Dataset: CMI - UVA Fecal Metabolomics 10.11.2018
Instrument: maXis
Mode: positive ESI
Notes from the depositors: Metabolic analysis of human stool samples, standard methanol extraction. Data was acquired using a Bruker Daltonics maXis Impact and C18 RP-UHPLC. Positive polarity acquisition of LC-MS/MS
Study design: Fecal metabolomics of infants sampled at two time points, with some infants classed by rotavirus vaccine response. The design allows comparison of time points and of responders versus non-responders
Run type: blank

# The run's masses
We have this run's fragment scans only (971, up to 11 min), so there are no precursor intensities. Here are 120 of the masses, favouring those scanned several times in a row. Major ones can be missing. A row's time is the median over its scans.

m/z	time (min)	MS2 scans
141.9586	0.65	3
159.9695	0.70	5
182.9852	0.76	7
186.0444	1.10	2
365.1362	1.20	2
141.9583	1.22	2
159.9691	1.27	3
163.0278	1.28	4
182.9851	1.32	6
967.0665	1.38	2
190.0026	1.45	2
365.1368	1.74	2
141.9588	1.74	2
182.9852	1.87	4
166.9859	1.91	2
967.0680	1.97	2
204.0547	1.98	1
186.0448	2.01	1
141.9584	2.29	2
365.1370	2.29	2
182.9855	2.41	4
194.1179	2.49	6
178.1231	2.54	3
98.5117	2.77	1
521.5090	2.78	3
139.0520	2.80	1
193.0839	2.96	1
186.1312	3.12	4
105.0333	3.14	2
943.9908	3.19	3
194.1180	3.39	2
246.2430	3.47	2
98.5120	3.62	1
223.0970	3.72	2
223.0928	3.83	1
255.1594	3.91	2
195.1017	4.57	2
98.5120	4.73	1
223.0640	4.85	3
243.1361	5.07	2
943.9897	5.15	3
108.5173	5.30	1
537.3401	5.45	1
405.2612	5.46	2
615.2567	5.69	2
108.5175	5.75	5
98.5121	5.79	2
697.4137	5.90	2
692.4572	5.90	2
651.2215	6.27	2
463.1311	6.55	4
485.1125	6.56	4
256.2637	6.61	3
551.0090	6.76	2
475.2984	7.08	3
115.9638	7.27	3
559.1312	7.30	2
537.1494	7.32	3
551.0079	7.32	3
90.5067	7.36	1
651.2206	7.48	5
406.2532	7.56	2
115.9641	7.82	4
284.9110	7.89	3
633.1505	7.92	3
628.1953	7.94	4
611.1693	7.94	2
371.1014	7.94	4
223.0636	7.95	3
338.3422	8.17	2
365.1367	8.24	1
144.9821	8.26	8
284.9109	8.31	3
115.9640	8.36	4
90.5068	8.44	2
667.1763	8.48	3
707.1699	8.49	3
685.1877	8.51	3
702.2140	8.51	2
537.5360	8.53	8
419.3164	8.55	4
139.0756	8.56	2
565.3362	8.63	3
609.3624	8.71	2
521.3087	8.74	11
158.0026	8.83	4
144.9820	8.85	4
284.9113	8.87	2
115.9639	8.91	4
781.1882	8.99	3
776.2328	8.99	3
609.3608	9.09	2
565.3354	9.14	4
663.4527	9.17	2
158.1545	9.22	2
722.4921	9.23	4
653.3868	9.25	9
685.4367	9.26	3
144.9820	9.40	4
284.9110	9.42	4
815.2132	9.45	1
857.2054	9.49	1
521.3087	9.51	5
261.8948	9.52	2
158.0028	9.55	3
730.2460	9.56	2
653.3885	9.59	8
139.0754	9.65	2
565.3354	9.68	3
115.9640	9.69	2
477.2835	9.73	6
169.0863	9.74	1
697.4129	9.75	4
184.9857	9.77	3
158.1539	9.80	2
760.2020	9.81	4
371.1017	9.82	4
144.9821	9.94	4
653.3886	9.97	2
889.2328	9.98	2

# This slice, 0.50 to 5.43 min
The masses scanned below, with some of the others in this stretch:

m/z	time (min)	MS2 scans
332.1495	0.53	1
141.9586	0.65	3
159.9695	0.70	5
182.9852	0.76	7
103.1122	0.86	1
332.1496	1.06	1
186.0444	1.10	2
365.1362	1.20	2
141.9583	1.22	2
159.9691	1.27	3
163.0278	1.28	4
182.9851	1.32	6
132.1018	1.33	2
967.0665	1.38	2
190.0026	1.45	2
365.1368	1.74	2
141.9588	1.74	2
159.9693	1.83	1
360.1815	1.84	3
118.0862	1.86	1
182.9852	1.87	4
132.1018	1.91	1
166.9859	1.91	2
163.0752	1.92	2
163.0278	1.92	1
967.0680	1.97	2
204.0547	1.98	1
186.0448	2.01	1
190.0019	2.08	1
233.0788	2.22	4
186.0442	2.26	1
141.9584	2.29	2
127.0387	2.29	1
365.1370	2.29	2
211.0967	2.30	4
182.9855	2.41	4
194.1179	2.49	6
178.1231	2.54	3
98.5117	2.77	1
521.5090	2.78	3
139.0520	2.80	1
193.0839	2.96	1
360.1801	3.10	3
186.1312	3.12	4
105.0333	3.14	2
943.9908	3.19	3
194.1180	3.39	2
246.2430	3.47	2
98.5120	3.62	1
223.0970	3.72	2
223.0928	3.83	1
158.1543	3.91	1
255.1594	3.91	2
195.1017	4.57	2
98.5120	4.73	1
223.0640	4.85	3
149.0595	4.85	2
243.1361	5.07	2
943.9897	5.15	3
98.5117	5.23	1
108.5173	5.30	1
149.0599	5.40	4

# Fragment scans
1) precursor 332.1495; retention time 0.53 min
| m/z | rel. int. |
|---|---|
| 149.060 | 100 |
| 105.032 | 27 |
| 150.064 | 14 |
C18H18O5, seen as [M+NH4]+; assigned to Diethylene glycol dibenzoate, O=C(OCCOCCOC(=O)c1ccccc1)c1ccccc1. Likely class: Benzene and substituted derivatives.
Fragment ions:
- m/z 105.032 C7H5O+ benzoyl
- m/z 149.060 C9H9O2+ (piece *CCOC(=O)c1ccccc1)
Candidates for C18H18O5 [M+NH4]+, with the chance of each:
- Diethylene glycol dibenzoate, O=C(OCCOCCOC(=O)c1ccccc1)c1ccccc1 (0.97)
- none of these (0.03)

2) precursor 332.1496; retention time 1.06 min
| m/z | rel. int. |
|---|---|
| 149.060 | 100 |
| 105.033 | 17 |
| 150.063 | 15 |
C18H18O5, seen as [M+NH4]+; assigned to Diethylene glycol dibenzoate, O=C(OCCOCCOC(=O)c1ccccc1)c1ccccc1. Likely class: Benzene and substituted derivatives.
Fragment ions:
- m/z 105.033 C7H5O+ benzoyl
- m/z 149.060 C9H9O2+ (piece *CCOC(=O)c1ccccc1)
Candidates for C18H18O5 [M+NH4]+, with the chance of each:
- Diethylene glycol dibenzoate, O=C(OCCOCCOC(=O)c1ccccc1)c1ccccc1 (0.97)
- none of these (0.03)

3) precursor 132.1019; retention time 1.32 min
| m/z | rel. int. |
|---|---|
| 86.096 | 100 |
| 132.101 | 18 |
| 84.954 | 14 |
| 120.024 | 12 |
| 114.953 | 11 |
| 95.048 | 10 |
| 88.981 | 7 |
Ion C6H14NO2+, likely [M+H]+ of C6H13NO2; structure open. Likely class: Carboxylic acids and derivatives.
Fragment ions:
- m/z 86.096 C5H12N+
- m/z 132.101 C6H14NO2+ precursor
Candidates for C6H13NO2 [M+H]+, with the chance of each:
- Isoleucine, CCC(C)C(N)C(=O)O (0.13)
- Leucine, CC(C)CC(N)C(=O)O (0.05)
- none of these (0.82)

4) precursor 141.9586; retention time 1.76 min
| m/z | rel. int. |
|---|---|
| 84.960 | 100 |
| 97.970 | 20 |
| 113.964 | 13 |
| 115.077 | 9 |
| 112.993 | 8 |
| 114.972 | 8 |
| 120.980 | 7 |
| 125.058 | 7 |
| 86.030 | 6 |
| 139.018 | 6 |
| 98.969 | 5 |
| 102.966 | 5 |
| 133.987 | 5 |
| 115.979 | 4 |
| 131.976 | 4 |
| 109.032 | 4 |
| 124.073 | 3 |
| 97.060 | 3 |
Likely inorganic or metal-containing ion.

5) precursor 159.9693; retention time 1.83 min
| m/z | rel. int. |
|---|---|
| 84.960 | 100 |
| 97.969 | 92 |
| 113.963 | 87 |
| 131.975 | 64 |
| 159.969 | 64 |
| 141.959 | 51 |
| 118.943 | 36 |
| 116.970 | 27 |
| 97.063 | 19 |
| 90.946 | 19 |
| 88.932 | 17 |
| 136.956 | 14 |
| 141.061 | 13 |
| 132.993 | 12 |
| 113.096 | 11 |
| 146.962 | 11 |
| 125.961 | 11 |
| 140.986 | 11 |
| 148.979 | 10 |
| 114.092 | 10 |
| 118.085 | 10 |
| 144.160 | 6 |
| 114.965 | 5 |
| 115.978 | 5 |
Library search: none. Formula: undetermined. Precursor loses H2O to 141.959, CO to 131.975, CH2O2 to 113.963.

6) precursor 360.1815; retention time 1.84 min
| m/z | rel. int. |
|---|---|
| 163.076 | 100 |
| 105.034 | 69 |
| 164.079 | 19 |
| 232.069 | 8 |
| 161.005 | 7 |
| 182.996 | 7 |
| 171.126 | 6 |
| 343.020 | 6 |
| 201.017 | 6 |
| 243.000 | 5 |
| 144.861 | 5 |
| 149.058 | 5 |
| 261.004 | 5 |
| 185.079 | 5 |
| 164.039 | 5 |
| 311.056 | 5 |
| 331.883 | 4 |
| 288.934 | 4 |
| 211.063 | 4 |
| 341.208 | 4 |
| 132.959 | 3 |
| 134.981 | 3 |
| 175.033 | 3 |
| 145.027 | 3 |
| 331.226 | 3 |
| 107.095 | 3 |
Composition C20H26NO5+; not identified further. This scan alone may not settle the call.
Fragment ions:
- m/z 105.034 C7H5O+
- m/z 163.076 C10H11O2+

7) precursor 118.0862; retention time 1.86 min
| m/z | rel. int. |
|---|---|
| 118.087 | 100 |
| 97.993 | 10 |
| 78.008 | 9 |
Best ion formula, uncertain: C5H12NO2+. This scan alone may not settle the call.

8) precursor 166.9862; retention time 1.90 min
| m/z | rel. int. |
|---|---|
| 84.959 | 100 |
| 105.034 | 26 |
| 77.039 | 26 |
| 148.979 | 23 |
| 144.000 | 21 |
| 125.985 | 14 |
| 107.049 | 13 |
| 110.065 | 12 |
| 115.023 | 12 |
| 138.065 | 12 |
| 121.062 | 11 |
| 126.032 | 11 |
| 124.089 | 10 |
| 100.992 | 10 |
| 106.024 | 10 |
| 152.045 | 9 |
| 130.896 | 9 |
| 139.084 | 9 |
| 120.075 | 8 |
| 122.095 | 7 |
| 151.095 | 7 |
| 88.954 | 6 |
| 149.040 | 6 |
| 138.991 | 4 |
Likely inorganic or metal-containing ion. This scan alone may not settle the call.

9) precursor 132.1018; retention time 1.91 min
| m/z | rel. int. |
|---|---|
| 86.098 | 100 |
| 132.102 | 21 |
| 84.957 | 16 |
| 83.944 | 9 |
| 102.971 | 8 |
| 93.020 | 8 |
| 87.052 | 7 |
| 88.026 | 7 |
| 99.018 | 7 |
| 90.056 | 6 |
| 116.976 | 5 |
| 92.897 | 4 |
Ion C6H14NO2+, likely [M+H]+ of C6H13NO2; structure open. Likely class: Carboxylic acids and derivatives.
Fragment ions:
- m/z 86.098 C5H12N+
- m/z 90.056 C3H8NO2+
- m/z 132.102 C6H14NO2+ precursor
Candidates for C6H13NO2 [M+H]+, with the chance of each:
- Leucine, CC(C)CC(N)C(=O)O (0.47)
- Isoleucine, CCC(C)C(N)C(=O)O (0.08)
- none of these (0.45)

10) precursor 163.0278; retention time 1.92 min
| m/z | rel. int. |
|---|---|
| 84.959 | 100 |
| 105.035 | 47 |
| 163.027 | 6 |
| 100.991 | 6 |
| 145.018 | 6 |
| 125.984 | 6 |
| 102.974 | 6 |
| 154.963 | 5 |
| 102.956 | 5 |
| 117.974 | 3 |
Likely inorganic or metal-containing ion.

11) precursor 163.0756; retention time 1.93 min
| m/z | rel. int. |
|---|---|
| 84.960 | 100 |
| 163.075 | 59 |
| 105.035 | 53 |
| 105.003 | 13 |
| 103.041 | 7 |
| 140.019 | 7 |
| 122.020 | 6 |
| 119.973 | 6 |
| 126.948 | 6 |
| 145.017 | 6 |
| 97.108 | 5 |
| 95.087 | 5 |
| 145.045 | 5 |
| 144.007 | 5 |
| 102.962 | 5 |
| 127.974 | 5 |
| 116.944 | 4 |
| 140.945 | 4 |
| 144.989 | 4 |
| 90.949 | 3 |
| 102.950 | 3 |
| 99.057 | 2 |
Ion C10H11O2+, likely [M+H]+ of C10H10O2; structure open. Some main peaks are unassigned, so the spectrum may be mixed.

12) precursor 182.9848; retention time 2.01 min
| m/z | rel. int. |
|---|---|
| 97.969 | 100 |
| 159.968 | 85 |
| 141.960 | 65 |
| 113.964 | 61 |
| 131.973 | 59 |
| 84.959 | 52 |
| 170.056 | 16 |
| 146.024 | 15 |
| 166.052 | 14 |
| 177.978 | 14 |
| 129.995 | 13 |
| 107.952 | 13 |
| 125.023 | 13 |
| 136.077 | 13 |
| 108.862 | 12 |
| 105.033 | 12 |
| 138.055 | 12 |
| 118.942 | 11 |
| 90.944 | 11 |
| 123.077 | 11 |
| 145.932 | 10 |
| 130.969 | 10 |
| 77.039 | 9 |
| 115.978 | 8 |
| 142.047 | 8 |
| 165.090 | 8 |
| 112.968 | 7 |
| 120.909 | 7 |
Likely inorganic or metal-containing ion. This scan alone may not settle the call.

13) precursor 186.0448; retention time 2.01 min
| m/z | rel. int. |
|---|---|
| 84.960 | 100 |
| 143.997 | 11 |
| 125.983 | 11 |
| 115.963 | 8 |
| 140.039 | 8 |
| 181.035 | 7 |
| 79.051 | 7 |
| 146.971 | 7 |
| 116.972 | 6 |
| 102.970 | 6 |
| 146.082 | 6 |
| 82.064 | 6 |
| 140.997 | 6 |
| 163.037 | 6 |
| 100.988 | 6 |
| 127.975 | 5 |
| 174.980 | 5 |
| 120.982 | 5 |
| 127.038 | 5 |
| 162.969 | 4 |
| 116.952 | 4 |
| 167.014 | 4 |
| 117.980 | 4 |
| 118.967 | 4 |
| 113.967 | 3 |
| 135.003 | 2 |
Best ion formula, uncertain: C5H14ClNO2P+.
Fragment ions:
- m/z 143.997 C2H8ClNO2P+
Candidates for C5H13ClNO2P [M+H]+, with the chance of each:
- CN=P(C)(Cl)OCCOC (0.13)
- none of these (0.87)

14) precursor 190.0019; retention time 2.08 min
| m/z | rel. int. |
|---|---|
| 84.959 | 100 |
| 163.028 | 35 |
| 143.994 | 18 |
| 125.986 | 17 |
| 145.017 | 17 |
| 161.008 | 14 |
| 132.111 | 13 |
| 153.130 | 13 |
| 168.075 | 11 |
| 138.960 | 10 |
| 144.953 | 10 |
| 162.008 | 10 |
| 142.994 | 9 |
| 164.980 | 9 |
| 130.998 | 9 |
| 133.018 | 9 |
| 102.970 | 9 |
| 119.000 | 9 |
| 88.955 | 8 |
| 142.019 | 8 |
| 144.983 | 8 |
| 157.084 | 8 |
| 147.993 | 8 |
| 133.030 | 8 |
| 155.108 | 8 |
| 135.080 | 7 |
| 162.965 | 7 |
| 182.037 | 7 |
Likely inorganic or metal-containing ion. This scan alone may not settle the call.

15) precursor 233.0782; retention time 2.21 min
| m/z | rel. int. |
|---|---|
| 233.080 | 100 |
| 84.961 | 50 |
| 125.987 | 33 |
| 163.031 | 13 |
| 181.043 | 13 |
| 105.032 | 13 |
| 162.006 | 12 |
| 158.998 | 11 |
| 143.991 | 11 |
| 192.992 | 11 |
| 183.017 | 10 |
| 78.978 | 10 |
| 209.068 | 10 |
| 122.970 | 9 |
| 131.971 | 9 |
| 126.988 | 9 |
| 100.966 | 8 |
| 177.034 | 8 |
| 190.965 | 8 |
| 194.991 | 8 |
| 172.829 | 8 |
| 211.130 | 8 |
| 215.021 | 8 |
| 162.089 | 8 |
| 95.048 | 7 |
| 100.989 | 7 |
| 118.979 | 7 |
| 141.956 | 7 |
Composition C11H14NaO4+; not identified further. Another ion of the same compound would help confirm this. Some main peaks are unassigned, so the spectrum may be mixed.

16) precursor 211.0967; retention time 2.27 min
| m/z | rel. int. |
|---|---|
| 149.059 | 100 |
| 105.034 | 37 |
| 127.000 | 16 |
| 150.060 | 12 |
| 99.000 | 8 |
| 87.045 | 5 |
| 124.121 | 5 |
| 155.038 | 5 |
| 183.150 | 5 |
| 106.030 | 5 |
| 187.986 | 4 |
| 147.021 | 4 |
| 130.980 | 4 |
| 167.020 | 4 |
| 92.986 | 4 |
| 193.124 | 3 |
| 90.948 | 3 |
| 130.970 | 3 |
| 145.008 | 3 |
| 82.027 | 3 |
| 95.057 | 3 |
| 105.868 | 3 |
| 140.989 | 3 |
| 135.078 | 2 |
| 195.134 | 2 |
Likely 2-(2-Hydroxyethoxy)ethyl benzoate, O=C(OCCOCCO)c1ccccc1 (C11H14O4, [M+H]+). Likely class: Benzene and substituted derivatives. This scan alone may not settle the call.
Fragment ions:
- m/z 87.045 C4H7O2+
- m/z 105.034 C7H5O+ benzoyl
- m/z 149.059 C9H9O2+ (piece *CCOC(=O)c1ccccc1)
Candidates for C11H14O4 [M+H]+, with the chance of each:
- 2-(2-Hydroxyethoxy)ethyl benzoate, O=C(OCCOCCO)c1ccccc1 (0.71)
- none of these (0.29)

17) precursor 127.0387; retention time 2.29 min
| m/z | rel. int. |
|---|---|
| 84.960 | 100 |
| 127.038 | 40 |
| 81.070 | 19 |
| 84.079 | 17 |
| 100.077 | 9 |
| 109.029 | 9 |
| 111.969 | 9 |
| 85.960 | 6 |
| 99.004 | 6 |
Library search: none. Formula: undetermined.

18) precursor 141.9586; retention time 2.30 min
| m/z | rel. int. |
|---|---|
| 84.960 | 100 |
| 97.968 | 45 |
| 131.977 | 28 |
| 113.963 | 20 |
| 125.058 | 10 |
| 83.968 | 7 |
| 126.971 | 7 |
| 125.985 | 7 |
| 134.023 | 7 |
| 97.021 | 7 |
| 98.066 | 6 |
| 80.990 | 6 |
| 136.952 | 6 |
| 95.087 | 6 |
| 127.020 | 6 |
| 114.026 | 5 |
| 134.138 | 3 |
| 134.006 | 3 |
Likely inorganic or metal-containing ion.

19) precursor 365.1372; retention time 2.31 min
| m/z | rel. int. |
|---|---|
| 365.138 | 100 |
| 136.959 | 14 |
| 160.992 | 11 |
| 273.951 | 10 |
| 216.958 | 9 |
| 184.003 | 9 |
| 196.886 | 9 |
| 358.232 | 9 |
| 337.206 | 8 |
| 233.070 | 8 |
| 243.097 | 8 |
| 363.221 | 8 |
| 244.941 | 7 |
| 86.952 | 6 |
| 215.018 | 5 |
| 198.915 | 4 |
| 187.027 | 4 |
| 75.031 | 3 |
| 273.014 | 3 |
Composition C20H22NaO5+; not identified further. Another ion of the same compound would help confirm this.

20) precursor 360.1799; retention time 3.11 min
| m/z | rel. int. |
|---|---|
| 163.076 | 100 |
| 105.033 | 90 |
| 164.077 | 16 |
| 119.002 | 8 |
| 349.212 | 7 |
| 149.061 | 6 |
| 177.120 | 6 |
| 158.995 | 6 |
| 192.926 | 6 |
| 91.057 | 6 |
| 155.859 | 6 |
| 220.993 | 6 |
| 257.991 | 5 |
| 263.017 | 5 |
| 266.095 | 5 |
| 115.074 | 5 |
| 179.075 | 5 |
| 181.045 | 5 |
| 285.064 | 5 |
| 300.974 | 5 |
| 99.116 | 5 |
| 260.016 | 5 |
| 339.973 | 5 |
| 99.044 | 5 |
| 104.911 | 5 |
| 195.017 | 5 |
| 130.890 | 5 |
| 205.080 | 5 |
Composition C20H26NO5+; not identified further.
Fragment ions:
- m/z 99.044 C5H7O2+
- m/z 105.033 C7H5O+
- m/z 149.061 C9H9O2+
- m/z 163.076 C10H11O2+

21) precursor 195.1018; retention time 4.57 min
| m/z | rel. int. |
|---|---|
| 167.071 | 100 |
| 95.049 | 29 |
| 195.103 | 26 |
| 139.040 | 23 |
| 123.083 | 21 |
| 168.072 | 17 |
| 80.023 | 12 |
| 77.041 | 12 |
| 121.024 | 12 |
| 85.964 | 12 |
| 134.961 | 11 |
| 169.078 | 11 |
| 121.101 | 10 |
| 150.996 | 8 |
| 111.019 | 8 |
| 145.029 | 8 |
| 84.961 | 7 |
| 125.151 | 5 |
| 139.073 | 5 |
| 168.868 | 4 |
Ion C11H15O3+, likely [M+H]+ of C11H14O3; structure open.
Fragment ions:
- m/z 95.049 C6H7O+
- m/z 121.101 C9H13+
- m/z 139.040 C7H7O3+
- m/z 167.071 C9H11O3+
- m/z 195.103 C11H15O3+ precursor
Candidates for C11H14O3 [M+H]+, with the chance of each:
- Ethyl 4-ethoxybenzoate, CCOC(=O)c1ccc(OCC)cc1 (0.14)
- Butyl paraben, CCCCOC(=O)c1ccc(O)cc1 (0.06)
- none of these (0.80)

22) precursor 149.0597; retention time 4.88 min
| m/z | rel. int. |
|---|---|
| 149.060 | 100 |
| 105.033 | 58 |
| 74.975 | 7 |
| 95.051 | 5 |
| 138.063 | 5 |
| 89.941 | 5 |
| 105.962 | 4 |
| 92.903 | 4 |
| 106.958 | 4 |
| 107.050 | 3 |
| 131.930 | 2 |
Composition C9H9O2+; not identified further. May be an in-source fragment.
Fragment ions:
- m/z 105.033 C7H5O+
- m/z 107.050 C7H7O+
- m/z 149.060 C9H9O2+ precursor

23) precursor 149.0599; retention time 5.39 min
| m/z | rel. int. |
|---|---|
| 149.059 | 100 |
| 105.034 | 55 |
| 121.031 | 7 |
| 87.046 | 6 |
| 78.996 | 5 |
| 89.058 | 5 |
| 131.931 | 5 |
Ion C9H9O2+, likely [M+H]+ of C9H8O2; structure open.
Fragment ions:
- m/z 105.034 C7H5O+
- m/z 149.059 C9H9O2+ precursor
Candidates for C9H8O2 [M+H]+, with the chance of each:
- Vinyl benzoate, C=COC(=O)c1ccccc1 (0.41)
- 2,4-benzodioxepine, C1=c2ccccc2=COCO1 (0.04)
- none of these (0.55)

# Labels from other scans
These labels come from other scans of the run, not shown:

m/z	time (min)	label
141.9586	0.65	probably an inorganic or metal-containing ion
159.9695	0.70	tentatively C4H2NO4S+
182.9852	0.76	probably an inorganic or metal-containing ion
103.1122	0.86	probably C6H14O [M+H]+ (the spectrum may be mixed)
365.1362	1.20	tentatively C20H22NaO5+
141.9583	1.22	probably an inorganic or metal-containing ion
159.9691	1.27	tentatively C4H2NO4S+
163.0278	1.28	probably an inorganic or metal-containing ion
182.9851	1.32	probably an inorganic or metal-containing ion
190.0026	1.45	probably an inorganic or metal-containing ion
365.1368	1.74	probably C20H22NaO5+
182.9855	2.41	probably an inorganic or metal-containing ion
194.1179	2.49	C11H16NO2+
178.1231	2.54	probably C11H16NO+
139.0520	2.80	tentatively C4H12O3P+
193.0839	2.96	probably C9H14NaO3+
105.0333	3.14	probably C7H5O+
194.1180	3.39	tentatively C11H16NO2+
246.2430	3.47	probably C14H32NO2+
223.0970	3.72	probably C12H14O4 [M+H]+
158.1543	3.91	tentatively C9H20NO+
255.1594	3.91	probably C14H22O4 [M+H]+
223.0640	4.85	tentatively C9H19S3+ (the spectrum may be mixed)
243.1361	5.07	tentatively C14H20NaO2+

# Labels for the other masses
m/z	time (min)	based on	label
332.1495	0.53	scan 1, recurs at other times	Diethylene glycol dibenzoate, C18H18O5 [M+NH4]+, usually a lab contaminant (perhaps background, or a peak's tail)
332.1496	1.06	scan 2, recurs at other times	Diethylene glycol dibenzoate, C18H18O5 [M+NH4]+, usually a lab contaminant (perhaps background, or a peak's tail)
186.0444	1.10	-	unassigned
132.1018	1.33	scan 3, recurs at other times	probably C6H13NO2 [M+H]+ (perhaps background, or a peak's tail)
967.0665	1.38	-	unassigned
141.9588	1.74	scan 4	probably an inorganic or metal-containing ion
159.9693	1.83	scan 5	unassigned
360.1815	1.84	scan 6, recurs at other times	probably C20H26NO5+ (perhaps background, or a peak's tail)
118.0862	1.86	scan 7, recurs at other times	tentatively C5H12NO2+ (perhaps background, or a peak's tail)
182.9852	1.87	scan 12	probably an inorganic or metal-containing ion
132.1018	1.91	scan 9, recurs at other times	probably C6H13NO2 [M+H]+ (perhaps background, or a peak's tail)
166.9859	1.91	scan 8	probably an inorganic or metal-containing ion
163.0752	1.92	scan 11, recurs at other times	probably C10H10O2 [M+H]+ (the spectrum may be mixed) (perhaps background, or a peak's tail)
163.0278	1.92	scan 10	probably an inorganic or metal-containing ion
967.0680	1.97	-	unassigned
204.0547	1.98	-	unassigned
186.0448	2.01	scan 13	tentatively C5H14ClNO2P+
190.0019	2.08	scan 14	probably an inorganic or metal-containing ion
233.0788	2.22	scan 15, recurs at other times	probably C11H14NaO4+ (the spectrum may be mixed) (perhaps background, or a peak's tail)
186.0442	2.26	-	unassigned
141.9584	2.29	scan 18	probably an inorganic or metal-containing ion
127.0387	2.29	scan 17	unassigned
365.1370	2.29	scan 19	probably C20H22NaO5+
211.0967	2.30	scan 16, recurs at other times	likely 2-(2-Hydroxyethoxy)ethyl benzoate, C11H14O4 [M+H]+, usually a lab contaminant (perhaps background, or a peak's tail)
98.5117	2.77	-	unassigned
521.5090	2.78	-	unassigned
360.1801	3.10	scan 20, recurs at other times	C20H26NO5+ (perhaps background, or a peak's tail)
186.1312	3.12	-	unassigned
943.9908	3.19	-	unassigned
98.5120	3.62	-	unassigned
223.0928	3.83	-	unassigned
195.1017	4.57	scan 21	probably C11H14O3 [M+H]+
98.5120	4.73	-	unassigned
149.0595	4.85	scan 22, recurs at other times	C9H9O2+ (perhaps background, or a peak's tail)
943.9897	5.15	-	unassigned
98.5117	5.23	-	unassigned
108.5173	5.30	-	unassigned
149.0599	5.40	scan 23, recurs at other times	probably C9H8O2 [M+H]+ (perhaps background, or a peak's tail)